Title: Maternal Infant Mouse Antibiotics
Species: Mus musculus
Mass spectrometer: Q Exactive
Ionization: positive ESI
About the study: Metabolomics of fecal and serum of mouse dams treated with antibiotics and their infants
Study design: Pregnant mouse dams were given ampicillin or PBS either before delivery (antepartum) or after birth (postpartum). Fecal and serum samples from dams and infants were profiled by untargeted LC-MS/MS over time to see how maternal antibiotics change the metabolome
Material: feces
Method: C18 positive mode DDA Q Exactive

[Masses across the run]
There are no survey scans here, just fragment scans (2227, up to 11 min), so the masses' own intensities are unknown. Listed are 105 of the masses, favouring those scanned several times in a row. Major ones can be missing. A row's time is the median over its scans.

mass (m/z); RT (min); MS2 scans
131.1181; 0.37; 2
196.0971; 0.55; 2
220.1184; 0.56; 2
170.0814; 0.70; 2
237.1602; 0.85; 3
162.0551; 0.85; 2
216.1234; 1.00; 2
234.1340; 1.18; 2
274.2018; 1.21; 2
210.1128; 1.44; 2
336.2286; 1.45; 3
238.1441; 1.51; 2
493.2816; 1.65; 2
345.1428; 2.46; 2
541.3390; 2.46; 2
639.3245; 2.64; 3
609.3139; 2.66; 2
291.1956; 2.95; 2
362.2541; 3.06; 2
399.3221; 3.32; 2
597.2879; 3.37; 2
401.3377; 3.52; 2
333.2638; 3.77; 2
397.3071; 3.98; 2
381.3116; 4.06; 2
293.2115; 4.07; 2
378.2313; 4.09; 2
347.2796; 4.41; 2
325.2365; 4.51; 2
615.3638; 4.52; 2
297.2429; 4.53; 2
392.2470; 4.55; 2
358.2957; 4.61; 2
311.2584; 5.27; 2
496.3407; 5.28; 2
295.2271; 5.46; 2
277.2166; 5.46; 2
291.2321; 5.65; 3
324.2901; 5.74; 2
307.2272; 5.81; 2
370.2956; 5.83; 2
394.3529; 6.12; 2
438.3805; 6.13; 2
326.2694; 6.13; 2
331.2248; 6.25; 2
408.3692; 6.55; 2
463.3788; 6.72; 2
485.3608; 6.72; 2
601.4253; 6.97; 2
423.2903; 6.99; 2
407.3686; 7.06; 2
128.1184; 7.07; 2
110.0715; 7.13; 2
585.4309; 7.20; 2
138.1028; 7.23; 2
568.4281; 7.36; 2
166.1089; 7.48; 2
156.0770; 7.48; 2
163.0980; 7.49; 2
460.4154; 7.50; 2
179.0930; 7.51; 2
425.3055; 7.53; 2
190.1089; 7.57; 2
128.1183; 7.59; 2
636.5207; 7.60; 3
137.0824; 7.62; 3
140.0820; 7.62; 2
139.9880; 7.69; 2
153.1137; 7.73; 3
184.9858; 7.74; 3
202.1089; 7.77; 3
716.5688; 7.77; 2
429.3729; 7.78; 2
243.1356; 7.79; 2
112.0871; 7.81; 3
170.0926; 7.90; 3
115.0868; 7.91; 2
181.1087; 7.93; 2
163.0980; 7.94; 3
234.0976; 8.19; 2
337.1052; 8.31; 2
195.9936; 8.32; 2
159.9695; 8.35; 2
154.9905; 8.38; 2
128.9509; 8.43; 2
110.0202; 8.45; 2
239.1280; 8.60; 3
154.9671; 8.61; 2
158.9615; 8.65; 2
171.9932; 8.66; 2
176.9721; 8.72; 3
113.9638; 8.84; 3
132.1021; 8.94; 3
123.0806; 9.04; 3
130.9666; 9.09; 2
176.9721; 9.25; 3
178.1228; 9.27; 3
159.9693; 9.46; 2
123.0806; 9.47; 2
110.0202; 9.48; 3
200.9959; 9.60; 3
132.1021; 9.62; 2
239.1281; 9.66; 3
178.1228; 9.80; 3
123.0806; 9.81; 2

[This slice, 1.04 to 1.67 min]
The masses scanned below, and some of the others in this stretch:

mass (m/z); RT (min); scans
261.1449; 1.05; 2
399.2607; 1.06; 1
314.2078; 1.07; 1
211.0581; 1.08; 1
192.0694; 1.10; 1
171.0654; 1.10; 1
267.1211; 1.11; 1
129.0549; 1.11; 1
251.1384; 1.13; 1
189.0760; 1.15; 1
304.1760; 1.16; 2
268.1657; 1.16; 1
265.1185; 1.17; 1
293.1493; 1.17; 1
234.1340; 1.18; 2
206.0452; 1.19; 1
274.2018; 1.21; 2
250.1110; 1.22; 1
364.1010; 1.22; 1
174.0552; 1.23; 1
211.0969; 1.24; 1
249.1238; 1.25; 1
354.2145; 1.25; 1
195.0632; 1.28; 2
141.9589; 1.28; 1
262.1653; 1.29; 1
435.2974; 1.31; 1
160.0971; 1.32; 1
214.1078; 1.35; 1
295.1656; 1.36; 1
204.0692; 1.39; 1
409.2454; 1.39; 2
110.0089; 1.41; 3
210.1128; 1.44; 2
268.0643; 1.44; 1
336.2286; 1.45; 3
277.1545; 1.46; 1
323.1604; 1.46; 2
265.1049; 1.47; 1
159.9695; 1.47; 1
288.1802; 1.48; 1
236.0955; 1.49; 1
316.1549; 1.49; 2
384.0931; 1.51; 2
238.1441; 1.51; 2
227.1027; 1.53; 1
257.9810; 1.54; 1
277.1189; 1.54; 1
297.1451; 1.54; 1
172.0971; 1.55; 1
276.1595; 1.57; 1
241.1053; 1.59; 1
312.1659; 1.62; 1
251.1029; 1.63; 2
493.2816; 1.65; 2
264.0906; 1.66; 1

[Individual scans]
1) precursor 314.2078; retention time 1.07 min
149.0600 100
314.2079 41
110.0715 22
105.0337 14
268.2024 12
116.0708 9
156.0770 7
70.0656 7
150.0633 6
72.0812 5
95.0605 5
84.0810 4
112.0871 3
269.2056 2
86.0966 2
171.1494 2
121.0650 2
Likely formula C15H27N3O4 ([M+H]+, ion C15H28N3O4+). Estimated probability 0.97.
Possible structures for C15H27N3O4 [M+H]+ (probability):
Val-Val-Pro, CC(C)C(N)C(=O)NC(C(=O)N1CCCC1C(=O)O)C(C)C, p=28%
not listed, p=72%

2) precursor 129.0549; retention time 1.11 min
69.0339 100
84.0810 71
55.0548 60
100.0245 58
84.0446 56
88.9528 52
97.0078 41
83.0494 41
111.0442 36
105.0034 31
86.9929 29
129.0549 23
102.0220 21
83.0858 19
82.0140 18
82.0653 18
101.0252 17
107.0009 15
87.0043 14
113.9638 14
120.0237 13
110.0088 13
Precursor loses H2O to 111.0442, CH2O2 to 83.0494, C2H4O2 to 69.0339, C2H2O3 to 55.0548. Low-mass fragments fit 111.0442 C6H7O2+, 84.0446 C4H6NO+, 83.0494 C5H7O+, 69.0339 C4H5O+.

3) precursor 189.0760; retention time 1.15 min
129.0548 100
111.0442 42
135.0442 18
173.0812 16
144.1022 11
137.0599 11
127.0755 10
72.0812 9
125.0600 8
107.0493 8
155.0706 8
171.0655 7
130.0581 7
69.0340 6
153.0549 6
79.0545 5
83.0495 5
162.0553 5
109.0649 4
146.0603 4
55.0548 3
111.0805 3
Ion formula C8H13O5+; adduct and structure open. Estimated probability 0.98.

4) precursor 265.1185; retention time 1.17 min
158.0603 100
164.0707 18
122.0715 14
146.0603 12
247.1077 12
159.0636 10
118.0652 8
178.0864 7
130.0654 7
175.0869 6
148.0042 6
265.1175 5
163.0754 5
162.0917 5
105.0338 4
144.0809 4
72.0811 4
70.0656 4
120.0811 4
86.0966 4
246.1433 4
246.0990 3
Ion formula C13H17N2O4+; adduct and structure open. Estimated probability 0.98.

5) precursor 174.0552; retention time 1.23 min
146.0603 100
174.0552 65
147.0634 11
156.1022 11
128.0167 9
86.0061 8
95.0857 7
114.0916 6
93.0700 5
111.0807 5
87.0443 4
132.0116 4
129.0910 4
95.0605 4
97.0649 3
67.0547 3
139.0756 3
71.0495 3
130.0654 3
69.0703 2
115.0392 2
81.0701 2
Precursor loses CO to 146.0603. Tentatively 2-quinolinecarboxylic acid, O=C(O)c1ccc2ccccc2n1 (C10H7NO2, [M+H]+). Estimated probability 0.64.
Possible structures for C10H7NO2 [M+H]+ (probability):
2-quinolinecarboxylic acid, O=C(O)c1ccc2ccccc2n1, p=64%
not listed, p=36%

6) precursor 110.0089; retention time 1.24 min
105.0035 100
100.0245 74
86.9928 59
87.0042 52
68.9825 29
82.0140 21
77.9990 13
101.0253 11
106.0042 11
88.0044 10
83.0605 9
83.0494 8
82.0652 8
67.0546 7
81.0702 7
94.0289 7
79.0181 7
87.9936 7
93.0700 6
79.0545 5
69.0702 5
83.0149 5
Likely magnesium adduct ion: MgC3H4NO2+. Estimated probability 0.88.

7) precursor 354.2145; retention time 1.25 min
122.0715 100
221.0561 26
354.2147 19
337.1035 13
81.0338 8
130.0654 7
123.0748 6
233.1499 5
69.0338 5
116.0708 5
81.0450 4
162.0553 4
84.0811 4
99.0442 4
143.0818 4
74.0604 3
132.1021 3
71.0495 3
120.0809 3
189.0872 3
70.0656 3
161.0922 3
Low-mass fragments fit 130.0654 C9H8N+, 122.0715 C6H8N3+, 81.0338 C5H5O+.

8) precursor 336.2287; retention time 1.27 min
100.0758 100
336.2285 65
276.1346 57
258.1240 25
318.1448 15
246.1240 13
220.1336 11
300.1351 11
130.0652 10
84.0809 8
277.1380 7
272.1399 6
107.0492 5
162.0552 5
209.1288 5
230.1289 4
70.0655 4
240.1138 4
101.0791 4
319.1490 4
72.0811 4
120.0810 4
Likely formula C18H29N3O3 ([M+H]+, ion C18H30N3O3+).

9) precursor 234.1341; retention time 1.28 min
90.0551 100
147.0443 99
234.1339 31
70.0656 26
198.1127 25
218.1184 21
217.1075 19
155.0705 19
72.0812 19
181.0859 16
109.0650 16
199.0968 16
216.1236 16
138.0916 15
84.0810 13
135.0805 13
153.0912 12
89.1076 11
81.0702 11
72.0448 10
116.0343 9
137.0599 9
Precursor loses NH3 to 217.1075, H2O + NH3 to 199.0968, 2 H2O to 198.1127, C6H10O5 to 72.0812. Likely formula C10H19NO5 ([M+H]+, ion C10H20NO5+). Estimated probability 0.72.
Possible structures for C10H19NO5 [M+H]+ (probability):
CC(O)C(C)(C)C(O)C(=O)NCCC(=O)O, p=26%
not listed, p=74%

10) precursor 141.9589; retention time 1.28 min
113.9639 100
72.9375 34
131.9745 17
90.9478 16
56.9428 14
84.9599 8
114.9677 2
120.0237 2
Likely inorganic or metal-containing ion. Estimated probability 0.80.

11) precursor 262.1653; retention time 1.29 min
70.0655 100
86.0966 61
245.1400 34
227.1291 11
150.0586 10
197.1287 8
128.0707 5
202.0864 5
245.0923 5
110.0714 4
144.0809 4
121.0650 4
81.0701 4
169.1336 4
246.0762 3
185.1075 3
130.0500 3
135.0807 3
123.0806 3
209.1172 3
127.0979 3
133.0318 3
Precursor loses H2O + NH3 to 227.1291. Likely formula C12H23NO5 ([M+H]+, ion C12H24NO5+). Estimated probability 0.87. Class: Carboxylic acids and derivatives. A better scan would help confirm this.
Possible structures for C12H23NO5 [M+H]+ (probability):
CC(C)CC(NC(=O)C(O)C(C)(C)CO)C(=O)O, p=11%
CCC(C)C(NC(=O)C(O)C(C)(C)CO)C(=O)O (in silico), p=4%
not listed, p=85%

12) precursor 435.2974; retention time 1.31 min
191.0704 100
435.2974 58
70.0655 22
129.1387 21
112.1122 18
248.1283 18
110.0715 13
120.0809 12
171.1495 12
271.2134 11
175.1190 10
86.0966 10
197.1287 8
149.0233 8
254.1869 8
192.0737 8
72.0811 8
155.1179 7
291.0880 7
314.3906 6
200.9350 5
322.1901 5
Low-mass fragments fit 129.1387 C7H17N2+, 120.0809 C8H10N+, 112.1122 C7H14N+, 110.0715 C5H8N3+, 70.0655 C4H8N+. Tentative formulas, best first: C23H39N4O4+, score 0.30.

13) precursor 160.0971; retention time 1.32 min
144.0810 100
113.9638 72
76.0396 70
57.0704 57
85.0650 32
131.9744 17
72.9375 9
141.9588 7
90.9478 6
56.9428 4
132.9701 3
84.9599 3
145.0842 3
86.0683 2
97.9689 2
Precursor loses C2H5NO2 to 85.0650. Likely formula C7H13NO3 ([M+H]+, ion C7H14NO3+). Much of the strong signal is not assigned to this ion.

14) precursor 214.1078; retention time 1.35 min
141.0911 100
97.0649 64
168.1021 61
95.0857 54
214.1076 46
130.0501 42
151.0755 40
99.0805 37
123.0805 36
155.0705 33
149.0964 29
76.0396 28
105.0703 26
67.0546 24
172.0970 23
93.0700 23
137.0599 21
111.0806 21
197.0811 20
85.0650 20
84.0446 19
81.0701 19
Likely formula C10H15NO4 ([M+H]+, ion C10H16NO4+). Estimated probability 0.82.

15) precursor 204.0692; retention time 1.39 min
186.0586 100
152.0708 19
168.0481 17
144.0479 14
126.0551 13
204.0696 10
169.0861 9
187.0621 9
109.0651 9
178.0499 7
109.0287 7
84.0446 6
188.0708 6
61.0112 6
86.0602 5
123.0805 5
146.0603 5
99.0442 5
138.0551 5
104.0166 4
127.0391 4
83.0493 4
Ion formula C8H14NO3S+; adduct and structure open. Estimated probability 0.96.

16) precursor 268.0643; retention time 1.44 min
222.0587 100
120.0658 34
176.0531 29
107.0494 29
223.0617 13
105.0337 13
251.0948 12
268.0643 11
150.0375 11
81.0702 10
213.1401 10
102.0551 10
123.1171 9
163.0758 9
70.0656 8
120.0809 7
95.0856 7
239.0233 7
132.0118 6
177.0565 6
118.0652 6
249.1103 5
Precursor loses CH2O2 to 222.0587. Likely formula C12H13NO4S ([M+H]+, ion C12H14NO4S+). Estimated probability 0.79.

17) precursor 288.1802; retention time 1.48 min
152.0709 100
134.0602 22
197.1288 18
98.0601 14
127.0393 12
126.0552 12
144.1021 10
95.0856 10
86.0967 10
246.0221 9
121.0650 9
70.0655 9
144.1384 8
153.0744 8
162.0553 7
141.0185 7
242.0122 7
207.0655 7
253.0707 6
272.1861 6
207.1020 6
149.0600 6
Low-mass fragments fit 144.1021 C7H14NO2+, 127.0393 C6H7O3+, 126.0552 C6H8NO2+, 98.0601 C5H8NO+, 95.0856 C7H11+.

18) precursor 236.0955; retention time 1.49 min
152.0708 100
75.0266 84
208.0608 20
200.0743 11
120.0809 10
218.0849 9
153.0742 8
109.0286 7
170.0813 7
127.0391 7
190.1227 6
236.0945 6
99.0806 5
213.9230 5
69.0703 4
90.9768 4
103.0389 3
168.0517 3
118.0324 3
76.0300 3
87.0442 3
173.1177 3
Ion formula C9H18NO4S+; adduct and structure open. Estimated probability 0.97.

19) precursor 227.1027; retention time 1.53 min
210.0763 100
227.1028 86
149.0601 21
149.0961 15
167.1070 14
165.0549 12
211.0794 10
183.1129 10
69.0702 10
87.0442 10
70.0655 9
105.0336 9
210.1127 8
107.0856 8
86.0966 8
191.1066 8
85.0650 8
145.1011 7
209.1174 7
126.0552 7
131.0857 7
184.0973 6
Likely formula C10H14N2O4 ([M+H]+, ion C10H15N2O4+). Estimated probability 0.75.
Possible structures for C10H14N2O4 [M+H]+ (probability):
Porphobilinogen, NCc1[nH]cc(CCC(=O)O)c1CC(=O)O, p=27%
not listed, p=73%

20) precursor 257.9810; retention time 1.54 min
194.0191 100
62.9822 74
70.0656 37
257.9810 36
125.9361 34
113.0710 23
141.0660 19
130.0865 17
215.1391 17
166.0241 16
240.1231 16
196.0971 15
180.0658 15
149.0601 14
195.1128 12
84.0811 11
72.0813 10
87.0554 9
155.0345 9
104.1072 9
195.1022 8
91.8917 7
Not annotated.

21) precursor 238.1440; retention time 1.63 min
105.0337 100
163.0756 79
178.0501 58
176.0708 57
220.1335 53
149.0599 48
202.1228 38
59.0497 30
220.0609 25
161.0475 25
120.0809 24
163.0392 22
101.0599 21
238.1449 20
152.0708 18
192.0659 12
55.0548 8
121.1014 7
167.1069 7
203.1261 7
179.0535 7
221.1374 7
Likely formula C13H19NO3 ([M+H]+, ion C13H20NO3+). Estimated probability 0.92.
Possible structures for C13H19NO3 [M+H]+ (probability):
5-[(2-hydroxy-2-phenylethyl)amino]pentanoic acid, O=C(O)CCCCNCC(O)c1ccccc1, p=28%
not listed, p=72%

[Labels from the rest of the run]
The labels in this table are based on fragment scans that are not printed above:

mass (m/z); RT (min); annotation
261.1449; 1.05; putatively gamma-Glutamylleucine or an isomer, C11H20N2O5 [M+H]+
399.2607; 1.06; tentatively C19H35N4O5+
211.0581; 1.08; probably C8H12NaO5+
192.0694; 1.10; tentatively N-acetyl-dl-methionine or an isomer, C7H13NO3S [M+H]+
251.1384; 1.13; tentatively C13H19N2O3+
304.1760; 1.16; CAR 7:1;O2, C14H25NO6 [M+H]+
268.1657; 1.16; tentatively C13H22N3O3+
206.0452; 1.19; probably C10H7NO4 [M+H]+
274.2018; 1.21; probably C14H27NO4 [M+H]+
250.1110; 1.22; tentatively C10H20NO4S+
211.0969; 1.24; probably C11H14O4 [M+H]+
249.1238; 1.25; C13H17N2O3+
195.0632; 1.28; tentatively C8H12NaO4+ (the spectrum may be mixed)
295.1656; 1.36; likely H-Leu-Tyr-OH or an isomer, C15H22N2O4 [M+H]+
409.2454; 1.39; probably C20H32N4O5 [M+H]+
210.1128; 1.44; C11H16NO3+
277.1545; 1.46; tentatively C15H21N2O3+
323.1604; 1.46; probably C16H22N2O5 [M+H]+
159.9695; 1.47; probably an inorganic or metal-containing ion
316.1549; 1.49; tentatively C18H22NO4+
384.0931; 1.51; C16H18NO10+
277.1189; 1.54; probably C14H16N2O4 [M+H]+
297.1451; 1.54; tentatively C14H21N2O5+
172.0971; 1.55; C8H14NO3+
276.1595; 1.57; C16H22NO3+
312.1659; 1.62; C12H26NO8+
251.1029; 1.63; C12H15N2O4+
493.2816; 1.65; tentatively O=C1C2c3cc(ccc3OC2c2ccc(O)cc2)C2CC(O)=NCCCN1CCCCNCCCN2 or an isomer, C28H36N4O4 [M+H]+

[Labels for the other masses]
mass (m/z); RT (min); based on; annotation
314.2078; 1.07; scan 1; probably C15H27N3O4 [M+H]+
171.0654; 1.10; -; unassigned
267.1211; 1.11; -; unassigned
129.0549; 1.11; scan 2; unassigned
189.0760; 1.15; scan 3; C8H13O5+
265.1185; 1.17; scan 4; C13H17N2O4+
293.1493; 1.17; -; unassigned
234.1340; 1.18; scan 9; probably C10H19NO5 [M+H]+
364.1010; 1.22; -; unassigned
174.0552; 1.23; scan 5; tentatively 2-quinolinecarboxylic acid, C10H7NO2 [M+H]+
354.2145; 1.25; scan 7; unassigned
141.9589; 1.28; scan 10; probably an inorganic or metal-containing ion
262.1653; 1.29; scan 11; probably C12H23NO5 [M+H]+
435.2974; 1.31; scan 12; unassigned
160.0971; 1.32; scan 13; probably C7H13NO3 [M+H]+ (the spectrum may be mixed)
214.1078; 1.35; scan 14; probably C10H15NO4 [M+H]+
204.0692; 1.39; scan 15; C8H14NO3S+
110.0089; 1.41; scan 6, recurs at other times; probably a magnesium adduct ion (perhaps background, or a peak's tail)
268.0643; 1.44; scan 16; probably C12H13NO4S [M+H]+
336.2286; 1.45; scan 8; probably C18H29N3O3 [M+H]+
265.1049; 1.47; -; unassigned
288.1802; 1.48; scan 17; unassigned
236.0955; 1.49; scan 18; C9H18NO4S+
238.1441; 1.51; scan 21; probably C13H19NO3 [M+H]+
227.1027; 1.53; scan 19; probably C10H14N2O4 [M+H]+
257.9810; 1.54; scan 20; unassigned
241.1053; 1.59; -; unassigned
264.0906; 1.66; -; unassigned